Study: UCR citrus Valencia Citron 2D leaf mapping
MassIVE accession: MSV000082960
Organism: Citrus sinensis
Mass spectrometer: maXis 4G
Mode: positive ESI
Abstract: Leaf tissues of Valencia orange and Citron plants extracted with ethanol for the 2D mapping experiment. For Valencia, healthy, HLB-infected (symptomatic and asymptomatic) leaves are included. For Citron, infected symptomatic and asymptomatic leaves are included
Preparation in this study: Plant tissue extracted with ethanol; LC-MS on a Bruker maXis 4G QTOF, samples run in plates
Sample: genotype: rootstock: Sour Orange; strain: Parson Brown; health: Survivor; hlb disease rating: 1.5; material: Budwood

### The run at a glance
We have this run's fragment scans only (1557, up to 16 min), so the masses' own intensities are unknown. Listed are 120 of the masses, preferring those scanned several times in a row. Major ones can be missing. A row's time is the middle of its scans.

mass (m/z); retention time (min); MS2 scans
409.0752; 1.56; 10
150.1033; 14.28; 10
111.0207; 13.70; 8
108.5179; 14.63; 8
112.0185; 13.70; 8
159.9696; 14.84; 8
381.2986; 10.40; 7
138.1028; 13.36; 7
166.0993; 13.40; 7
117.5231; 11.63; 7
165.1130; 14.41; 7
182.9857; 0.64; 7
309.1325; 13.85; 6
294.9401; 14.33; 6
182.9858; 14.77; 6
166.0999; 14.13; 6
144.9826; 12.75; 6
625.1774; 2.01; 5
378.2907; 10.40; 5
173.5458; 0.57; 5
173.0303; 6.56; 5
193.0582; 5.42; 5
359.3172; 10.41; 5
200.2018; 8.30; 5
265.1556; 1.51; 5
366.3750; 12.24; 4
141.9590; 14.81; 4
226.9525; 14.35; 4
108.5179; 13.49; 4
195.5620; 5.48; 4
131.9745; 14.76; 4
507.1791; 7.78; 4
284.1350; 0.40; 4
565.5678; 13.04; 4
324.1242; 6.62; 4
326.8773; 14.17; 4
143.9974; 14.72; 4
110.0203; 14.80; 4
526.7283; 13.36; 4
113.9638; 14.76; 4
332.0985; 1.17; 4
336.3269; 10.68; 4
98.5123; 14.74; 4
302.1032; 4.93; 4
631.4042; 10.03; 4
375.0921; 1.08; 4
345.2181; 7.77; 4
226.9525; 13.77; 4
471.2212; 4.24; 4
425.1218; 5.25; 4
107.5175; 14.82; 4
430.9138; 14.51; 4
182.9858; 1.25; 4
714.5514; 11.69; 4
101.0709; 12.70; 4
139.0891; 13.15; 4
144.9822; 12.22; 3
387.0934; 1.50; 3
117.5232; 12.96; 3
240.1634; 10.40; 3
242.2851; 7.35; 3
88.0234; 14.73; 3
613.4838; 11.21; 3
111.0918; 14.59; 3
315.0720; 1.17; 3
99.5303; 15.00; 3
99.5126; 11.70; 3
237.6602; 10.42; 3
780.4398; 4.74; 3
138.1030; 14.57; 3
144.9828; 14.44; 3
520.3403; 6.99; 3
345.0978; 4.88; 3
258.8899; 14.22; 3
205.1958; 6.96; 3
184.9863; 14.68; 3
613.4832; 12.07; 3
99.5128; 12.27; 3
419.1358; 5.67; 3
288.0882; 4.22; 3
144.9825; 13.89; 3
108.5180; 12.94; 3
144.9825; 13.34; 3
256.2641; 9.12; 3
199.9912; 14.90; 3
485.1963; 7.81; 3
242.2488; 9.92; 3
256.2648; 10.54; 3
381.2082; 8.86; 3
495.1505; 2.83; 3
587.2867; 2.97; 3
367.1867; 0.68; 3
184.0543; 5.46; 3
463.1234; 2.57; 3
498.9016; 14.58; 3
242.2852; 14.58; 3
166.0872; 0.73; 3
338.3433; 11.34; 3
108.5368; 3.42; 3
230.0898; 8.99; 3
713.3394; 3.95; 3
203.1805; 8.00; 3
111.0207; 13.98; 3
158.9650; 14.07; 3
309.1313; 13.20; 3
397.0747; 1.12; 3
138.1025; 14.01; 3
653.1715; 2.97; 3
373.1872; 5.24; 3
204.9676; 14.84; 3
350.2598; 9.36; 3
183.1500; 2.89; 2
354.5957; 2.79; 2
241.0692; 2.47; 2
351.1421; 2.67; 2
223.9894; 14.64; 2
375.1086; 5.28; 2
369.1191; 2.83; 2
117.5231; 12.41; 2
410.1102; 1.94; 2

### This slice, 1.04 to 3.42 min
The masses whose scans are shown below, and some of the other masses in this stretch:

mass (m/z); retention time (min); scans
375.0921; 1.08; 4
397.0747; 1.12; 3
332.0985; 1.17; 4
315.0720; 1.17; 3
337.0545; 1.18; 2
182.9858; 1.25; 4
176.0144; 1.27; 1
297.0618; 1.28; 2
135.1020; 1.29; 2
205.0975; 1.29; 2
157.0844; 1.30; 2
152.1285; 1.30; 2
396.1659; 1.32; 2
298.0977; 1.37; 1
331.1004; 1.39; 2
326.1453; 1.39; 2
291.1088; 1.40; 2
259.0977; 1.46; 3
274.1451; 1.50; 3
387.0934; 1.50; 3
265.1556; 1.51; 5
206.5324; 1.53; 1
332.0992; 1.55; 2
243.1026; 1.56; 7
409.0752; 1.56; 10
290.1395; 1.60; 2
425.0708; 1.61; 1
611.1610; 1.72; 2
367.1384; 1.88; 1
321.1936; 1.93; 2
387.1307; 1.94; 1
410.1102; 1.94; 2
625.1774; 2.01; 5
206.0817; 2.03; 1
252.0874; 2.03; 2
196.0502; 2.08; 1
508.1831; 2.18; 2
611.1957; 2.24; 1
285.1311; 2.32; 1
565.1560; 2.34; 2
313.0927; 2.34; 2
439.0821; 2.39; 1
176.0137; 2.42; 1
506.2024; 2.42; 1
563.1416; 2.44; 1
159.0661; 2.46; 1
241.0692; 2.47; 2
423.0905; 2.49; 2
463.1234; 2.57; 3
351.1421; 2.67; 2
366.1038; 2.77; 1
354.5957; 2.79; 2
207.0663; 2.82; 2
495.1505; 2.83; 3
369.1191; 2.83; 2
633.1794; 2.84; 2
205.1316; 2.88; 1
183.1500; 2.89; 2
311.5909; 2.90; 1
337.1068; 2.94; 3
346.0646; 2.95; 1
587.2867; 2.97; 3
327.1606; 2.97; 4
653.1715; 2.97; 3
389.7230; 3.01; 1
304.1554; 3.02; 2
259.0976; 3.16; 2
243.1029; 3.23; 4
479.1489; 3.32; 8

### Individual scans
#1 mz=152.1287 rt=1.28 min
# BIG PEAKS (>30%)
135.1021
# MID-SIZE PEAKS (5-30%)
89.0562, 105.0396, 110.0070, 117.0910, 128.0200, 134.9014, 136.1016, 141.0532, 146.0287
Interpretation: C6H18NO3+; most likely C6H14O3 as [M+NH4]+. No structure assigned. A better scan would help confirm this. Estimated probability 0.92.
Candidates for C6H14O3 [M+NH4]+, with the chance of each:
  1,1'-oxydi-2-propanol, CC(O)COCC(C)O: 0.12
  2-(2-Ethoxyethoxy)ethanol, CCOCCOCCO: 0.09
  other: 0.79

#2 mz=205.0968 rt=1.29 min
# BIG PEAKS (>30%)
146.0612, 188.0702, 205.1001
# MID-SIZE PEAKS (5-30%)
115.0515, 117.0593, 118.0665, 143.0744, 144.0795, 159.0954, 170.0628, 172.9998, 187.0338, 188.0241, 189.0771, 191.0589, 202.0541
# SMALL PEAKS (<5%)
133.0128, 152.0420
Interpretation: [M+H]+ of C11H12N2O2, probably Tryptophan, NC(Cc1c[nH]c2ccccc12)C(=O)O. Estimated probability 0.79. Class: Indoles and derivatives. A better scan would help confirm this.
Candidates for C11H12N2O2 [M+H]+, with the chance of each:
  Tryptophan, NC(Cc1c[nH]c2ccccc12)C(=O)O: 0.79
  other: 0.21

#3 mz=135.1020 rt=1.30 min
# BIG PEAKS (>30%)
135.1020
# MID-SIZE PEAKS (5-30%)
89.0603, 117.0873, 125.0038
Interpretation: Comes out with scan 1, and together they fit one molecule, C6H14O3, as [M+NH4]+ there and [M+H]+ here. The ion is then C6H15O3+.

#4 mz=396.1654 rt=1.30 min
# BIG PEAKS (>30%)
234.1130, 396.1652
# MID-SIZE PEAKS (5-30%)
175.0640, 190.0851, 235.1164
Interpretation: Fragments: 234.1130 C13H16NO3+, 190.0851 C11H12NO2+. C19H26NO8+; most likely C19H25NO8 as [M+H]+. No structure assigned. Estimated probability 0.88.
Candidates for C19H25NO8 [M+H]+, with the chance of each:
  CC(O)Cc1cc(=O)c2cc(OC3OC(CO)C(O)C(O)C3O)ccc2n1C (in silico): 0.12
  other: 0.88

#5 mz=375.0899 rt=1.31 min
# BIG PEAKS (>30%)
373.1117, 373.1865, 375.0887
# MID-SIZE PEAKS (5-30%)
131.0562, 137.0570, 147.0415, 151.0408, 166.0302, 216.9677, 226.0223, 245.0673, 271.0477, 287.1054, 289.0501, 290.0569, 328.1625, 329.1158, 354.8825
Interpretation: Fragments: 289.0501 C9H14NaO9+, 245.0673 C10H13O7+, 147.0415 C7H8NaO2+. C13H20NaO11+; most likely C13H20O11 as [M+Na]+. No structure assigned. Some main peaks are unassigned, so the spectrum may be mixed.

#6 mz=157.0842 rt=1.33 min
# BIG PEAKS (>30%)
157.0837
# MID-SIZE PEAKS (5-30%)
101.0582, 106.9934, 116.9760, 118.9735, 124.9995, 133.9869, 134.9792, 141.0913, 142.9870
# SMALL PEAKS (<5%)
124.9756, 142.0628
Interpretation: Comes out with scan 1, and the two masses fit one molecule, C6H14O3, as [M+NH4]+ there and [M+Na]+ here. So this ion is probably C6H14NaO3+.

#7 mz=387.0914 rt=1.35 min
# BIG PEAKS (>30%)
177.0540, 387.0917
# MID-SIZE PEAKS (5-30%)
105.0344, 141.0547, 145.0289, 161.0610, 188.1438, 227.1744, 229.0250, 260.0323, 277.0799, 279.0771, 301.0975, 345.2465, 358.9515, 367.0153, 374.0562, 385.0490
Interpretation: C16H19O11+; most likely C16H18O11 as [M+H]+. No structure assigned. A better scan would help confirm this. Estimated probability 0.91.

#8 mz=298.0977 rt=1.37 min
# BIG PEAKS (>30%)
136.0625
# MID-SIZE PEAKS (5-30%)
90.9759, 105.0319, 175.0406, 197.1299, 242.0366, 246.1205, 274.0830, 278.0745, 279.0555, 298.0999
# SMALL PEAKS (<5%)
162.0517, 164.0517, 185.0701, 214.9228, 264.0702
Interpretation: C11H16N5O3S+; most likely C11H15N5O3S as [M+H]+. No structure assigned. A better scan would help confirm this. Estimated probability 0.74.

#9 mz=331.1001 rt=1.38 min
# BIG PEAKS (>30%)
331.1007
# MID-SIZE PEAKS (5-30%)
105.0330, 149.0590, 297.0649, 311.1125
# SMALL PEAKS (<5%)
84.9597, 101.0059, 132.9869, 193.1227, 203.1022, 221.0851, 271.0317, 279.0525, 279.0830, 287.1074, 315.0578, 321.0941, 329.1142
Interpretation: The ion is C12H20NaO9+. This ion alone may not settle the call.

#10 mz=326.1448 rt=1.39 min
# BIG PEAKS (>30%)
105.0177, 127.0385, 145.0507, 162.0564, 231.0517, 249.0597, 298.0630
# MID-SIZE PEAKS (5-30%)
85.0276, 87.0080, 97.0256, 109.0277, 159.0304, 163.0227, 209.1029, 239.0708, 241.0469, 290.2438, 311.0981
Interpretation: Tentative composition C12H24NO9+. A better scan would help confirm this.

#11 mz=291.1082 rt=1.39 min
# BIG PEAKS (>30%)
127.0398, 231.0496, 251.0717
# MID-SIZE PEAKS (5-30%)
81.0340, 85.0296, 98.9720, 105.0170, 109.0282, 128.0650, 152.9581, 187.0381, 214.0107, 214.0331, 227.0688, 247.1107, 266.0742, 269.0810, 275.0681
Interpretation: Fragment formulas: 231.0496 C9H11O7+, 127.0398 C6H7O3+. Tentative composition C12H19O8+. Estimated probability 0.58.

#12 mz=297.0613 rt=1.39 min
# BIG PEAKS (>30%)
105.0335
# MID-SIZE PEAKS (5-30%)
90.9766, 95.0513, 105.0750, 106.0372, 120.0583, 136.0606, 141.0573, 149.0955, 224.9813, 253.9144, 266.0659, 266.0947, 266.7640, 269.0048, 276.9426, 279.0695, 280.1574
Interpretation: C13H13O8+; most likely C13H12O8 as [M+H]+. No structure assigned. A better scan would help confirm this. Estimated probability 0.72.
Candidates for C13H12O8 [M+H]+, with the chance of each:
  2-(2-benzoyloxy-2-oxoethyl)-2-hydroxybutanedioic acid, O=C(O)CC(O)(CC(=O)OC(=O)c1ccccc1)C(=O)O: 0.08
  2-benzoyloxypropane-1,2,3-tricarboxylic acid, O=C(O)CC(CC(=O)O)(OC(=O)c1ccccc1)C(=O)O: 0.05
  other: 0.87

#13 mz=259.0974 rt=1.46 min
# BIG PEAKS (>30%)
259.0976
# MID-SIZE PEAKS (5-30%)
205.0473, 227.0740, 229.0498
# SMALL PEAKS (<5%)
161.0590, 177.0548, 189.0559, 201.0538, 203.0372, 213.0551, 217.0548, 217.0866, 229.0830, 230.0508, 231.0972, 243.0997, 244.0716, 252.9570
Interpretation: C15H15O4+; most likely C15H14O4 as [M+H]+. No structure assigned. A better scan would help confirm this. Estimated probability 0.81.
Candidates for C15H14O4 [M+H]+, with the chance of each:
  Xanthoxyletin, COc1c2c(cc3oc(=O)ccc13)OC(C)(C)C=C2: 0.06
  5-Methoxyseselin, COc1cc2c(c3oc(=O)ccc13)C=CC(C)(C)O2: 0.06
  Alloxanthoxyletin, COc1cc2oc(=O)ccc2c2c1C=CC(C)(C)O2: 0.04
  other: 0.84

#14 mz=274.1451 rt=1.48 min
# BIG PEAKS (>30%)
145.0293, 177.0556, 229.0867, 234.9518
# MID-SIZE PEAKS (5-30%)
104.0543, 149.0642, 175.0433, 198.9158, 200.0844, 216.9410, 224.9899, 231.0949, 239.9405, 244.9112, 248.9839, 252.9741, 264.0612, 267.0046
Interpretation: Tentative composition C16H20NO3+. A better scan would help confirm this. Some main peaks are unassigned, so the spectrum may be mixed.

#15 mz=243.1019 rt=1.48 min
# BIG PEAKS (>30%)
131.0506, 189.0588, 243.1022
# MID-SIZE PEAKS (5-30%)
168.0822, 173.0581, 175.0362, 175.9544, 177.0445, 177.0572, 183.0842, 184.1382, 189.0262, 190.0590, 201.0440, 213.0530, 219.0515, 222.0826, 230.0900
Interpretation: Peaks explained: 213.0530 C13H9O3+, 173.0581 C11H9O2+. Tentative composition C15H15O3+.

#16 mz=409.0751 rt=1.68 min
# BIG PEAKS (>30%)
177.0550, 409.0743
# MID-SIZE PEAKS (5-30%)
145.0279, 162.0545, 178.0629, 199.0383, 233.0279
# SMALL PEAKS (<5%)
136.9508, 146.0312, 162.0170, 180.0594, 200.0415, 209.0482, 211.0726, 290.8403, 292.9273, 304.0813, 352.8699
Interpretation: This mass peaks at the same time as that of scan 7, and together they fit one molecule, C16H18O11, as [M+H]+ there and [M+Na]+ here. Fragment formulas: 211.0726 C12H12NaO2+, 199.0383 C12H7O3+, 177.0550 C10H9O3+, 145.0279 C9H5O2+. [M+Na]+ of C16H18O11, probably O-Feruloylgalactaric acid, COc1cc(C=CC(=O)OC(C(=O)O)C(O)C(O)C(O)C(=O)O)ccc1O. Estimated probability 0.82.
Candidates for C16H18O11 [M+Na]+, with the chance of each:
  O-Feruloylgalactaric acid, COc1cc(C=CC(=O)OC(C(=O)O)C(O)C(O)C(O)C(=O)O)ccc1O: 0.82
  other: 0.18

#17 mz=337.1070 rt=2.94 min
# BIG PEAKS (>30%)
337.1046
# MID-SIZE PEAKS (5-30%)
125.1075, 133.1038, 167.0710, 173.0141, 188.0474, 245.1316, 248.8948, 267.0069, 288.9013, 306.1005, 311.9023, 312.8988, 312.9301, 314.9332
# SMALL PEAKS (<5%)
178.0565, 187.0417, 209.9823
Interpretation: Tentative composition C18H18NaO5+. A better scan would help confirm this.

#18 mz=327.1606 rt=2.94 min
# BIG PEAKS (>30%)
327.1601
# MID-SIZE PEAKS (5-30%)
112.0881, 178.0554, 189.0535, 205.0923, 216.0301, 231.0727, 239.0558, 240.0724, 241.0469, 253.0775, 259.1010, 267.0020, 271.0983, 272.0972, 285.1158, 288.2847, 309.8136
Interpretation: Tentative composition C20H23O4+. A better scan would help confirm this.

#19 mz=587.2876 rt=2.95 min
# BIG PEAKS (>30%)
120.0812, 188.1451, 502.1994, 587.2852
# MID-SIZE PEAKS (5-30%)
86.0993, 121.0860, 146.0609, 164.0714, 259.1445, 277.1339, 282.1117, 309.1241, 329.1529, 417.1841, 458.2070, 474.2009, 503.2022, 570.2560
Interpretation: C33H39N4O6+; most likely C33H38N4O6 as [M+H]+. No structure assigned. Estimated probability 0.85. Class: Carboxylic acids and derivatives.

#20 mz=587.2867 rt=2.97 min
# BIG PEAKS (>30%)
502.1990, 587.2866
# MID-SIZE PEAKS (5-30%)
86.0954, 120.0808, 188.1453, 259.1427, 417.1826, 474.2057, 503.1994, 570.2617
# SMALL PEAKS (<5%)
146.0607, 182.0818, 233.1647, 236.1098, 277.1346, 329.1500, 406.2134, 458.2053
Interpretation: Assigned ions: 570.2617 C33H36N3O6+, 502.1990 C28H28N3O6+, 120.0808 C8H10N+. C33H39N4O6+; most likely C33H38N4O6 as [M+H]+. No structure assigned. Estimated probability 0.86. Class: Carboxylic acids and derivatives.

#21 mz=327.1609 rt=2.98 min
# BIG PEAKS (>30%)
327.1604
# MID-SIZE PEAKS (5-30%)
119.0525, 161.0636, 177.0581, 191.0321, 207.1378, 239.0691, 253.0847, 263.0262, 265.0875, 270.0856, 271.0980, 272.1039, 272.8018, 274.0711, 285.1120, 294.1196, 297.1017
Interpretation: The ion is C20H23O4+. A better scan would help confirm this.

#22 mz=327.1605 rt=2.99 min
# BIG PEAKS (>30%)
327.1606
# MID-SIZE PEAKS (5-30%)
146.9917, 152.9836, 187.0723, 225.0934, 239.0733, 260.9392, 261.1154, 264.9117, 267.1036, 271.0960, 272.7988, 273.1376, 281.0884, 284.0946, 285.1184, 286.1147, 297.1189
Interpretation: Tentative composition C20H23O4+. A better scan would help confirm this.

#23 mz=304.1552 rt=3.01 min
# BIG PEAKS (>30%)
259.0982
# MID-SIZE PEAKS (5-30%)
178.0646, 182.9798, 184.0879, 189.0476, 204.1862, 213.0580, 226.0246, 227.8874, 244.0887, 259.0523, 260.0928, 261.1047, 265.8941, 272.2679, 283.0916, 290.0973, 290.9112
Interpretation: Fragment formulas: 260.0928 C14H14NO4+, 259.0982 C15H15O4+. Tentative composition C17H22NO4+. Estimated probability 0.84.

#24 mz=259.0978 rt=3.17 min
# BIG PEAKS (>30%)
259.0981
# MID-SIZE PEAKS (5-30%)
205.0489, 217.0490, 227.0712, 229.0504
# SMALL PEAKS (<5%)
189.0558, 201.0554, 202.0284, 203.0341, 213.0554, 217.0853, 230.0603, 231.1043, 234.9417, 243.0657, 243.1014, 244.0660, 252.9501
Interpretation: Fragment formulas: 229.0504 C13H9O4+, 217.0490 C12H9O4+. C15H15O4+; most likely C15H14O4 as [M+H]+. No structure assigned. Estimated probability 0.87.
Candidates for C15H14O4 [M+H]+, with the chance of each:
  Xanthoxyletin, COc1c2c(cc3oc(=O)ccc13)OC(C)(C)C=C2: 0.24
  5-Methoxyseselin, COc1cc2c(c3oc(=O)ccc13)C=CC(C)(C)O2: 0.07
  other: 0.69

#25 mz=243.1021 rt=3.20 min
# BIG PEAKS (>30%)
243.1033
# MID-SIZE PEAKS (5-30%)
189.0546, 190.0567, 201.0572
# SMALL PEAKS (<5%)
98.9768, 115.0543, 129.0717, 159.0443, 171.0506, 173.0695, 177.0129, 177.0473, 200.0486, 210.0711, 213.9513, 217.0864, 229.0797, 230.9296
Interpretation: Assigned product ions: 189.0546 C11H9O3+, 159.0443 C10H7O2+. The ion is C15H15O3+.

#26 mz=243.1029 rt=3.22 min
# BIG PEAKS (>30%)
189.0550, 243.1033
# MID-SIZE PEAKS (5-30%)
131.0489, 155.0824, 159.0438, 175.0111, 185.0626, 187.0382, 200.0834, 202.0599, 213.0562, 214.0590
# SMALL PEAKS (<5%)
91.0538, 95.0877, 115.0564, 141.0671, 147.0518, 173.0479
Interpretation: Fragment formulas: 189.0550 C11H9O3+, 131.0489 C9H7O+. Tentative composition C15H15O3+. Estimated probability 0.84.

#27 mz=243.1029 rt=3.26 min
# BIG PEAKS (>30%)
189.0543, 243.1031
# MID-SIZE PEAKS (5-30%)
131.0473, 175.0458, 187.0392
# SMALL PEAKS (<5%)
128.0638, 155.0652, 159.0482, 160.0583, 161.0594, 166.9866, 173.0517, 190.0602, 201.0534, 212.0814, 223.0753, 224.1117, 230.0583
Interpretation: Assigned ions: 201.0534 C12H9O3+, 189.0543 C11H9O3+, 187.0392 C11H7O3+, 161.0594 C10H9O2+. Tentative composition C15H15O3+. Estimated probability 0.84. Class: Coumarins and derivatives.

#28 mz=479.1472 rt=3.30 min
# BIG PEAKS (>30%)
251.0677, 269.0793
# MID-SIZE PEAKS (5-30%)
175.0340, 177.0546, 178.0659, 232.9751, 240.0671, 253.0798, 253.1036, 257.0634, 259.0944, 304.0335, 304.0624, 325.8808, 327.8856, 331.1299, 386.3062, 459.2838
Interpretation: Tentative composition C28H24NaO6+. This spectrum alone may not be enough to confirm it. Estimated probability 0.57.

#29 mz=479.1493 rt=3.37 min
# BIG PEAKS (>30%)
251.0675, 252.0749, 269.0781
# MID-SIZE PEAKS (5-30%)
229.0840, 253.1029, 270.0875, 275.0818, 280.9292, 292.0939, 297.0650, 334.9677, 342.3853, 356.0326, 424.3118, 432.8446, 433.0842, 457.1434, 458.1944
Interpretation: Tentative composition C28H24NaO6+. This spectrum alone may not be enough to confirm it. Estimated probability 0.57.

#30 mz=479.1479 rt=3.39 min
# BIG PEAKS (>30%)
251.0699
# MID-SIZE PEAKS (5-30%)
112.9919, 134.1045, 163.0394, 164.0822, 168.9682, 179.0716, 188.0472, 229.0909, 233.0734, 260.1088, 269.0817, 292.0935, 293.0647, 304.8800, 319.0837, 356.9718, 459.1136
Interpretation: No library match. Candidate ion formulas, none certain: C22H27N2O8S+, score 0.09.

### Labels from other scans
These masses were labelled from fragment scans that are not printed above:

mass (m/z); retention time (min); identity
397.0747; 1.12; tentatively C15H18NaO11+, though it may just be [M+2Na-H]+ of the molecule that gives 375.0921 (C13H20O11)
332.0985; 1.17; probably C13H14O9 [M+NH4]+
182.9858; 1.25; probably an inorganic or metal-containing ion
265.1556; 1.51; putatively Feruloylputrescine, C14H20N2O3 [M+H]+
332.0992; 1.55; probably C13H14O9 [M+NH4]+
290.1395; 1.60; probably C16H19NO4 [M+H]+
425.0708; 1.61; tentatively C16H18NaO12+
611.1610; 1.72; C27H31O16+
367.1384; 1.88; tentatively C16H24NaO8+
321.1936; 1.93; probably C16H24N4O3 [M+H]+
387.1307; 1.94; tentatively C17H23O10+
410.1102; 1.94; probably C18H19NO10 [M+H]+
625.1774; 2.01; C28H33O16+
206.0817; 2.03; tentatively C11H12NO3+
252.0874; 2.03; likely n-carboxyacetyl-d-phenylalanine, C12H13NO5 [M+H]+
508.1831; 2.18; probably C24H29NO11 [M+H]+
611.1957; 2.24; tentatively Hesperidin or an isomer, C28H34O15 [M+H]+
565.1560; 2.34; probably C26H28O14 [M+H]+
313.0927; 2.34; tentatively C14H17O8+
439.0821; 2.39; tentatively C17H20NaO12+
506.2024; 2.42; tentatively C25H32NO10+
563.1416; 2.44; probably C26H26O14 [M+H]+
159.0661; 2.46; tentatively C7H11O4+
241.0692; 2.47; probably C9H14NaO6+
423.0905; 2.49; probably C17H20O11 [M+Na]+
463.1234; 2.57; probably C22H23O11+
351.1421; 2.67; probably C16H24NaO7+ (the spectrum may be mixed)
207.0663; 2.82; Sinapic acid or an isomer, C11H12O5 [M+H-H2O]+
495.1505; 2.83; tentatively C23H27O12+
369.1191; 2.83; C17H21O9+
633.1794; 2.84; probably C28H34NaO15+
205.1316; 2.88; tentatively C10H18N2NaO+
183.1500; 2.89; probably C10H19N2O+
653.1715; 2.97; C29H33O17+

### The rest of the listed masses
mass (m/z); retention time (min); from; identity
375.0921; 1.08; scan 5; probably C13H20O11 [M+Na]+ (the spectrum may be mixed)
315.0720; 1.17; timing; probably [M+H]+ of the molecule that gives 332.0985 (C13H14O9)
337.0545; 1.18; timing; probably [M+Na]+ of the molecule that gives 332.0985 (C13H14O9)
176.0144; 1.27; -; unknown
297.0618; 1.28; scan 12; probably C13H12O8 [M+H]+
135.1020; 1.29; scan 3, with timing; probably [M+H]+ of the molecule that gives 152.1285 (C6H14O3)
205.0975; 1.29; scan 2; likely Tryptophan, C11H12N2O2 [M+H]+
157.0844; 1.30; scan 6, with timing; probably [M+Na]+ of the molecule that gives 152.1285 (C6H14O3)
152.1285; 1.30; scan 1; probably C6H14O3 [M+NH4]+
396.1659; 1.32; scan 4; probably C19H25NO8 [M+H]+
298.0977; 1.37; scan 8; probably C11H15N5O3S [M+H]+
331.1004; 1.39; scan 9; probably C12H20NaO9+
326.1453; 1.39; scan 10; tentatively C12H24NO9+
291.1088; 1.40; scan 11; tentatively C12H19O8+
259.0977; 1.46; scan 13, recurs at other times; probably C15H14O4 [M+H]+ (perhaps background, or a peak's tail)
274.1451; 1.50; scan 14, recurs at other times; tentatively C16H20NO3+ (the spectrum may be mixed) (perhaps background, or a peak's tail)
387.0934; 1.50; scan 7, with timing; probably [M+H]+ of the molecule that gives 409.0752 (likely O-Feruloylgalactaric acid)
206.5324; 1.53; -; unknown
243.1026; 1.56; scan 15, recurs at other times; tentatively C15H15O3+ (perhaps background, or a peak's tail)
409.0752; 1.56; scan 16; likely O-Feruloylgalactaric acid, C16H18O11 [M+Na]+
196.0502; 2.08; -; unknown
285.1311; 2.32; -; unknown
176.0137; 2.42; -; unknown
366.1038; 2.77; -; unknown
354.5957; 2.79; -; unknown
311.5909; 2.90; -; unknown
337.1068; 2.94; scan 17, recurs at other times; tentatively C18H18NaO5+ (perhaps background, or a peak's tail)
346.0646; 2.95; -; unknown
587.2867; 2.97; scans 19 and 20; probably C33H38N4O6 [M+H]+
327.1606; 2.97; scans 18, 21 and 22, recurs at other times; tentatively C20H23O4+ (perhaps background, or a peak's tail)
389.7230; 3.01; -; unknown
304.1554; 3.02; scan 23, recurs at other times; tentatively C17H22NO4+ (perhaps background, or a peak's tail)
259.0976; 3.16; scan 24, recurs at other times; probably C15H14O4 [M+H]+ (perhaps background, or a peak's tail)
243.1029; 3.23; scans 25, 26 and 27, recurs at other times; probably C15H15O3+ (perhaps background, or a peak's tail)
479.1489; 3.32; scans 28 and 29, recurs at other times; tentatively C28H24NaO6+ (perhaps background, or a peak's tail)

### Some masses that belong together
- At 1.17 min, 3 masses probably come from one molecule, C13H14O9: 332.0985 [M+NH4]+, 315.0720 [M+H]+ and 337.0545 [M+Na]+.
- At 1.30 min, 3 masses probably come from one molecule, C6H14O3: 152.1285 [M+NH4]+, 135.1020 [M+H]+ and 157.0844 [M+Na]+.
- At 1.56 min, 2 masses probably come from one molecule, likely O-Feruloylgalactaric acid (C16H18O11): 409.0752 [M+Na]+ and 387.0934 [M+H]+.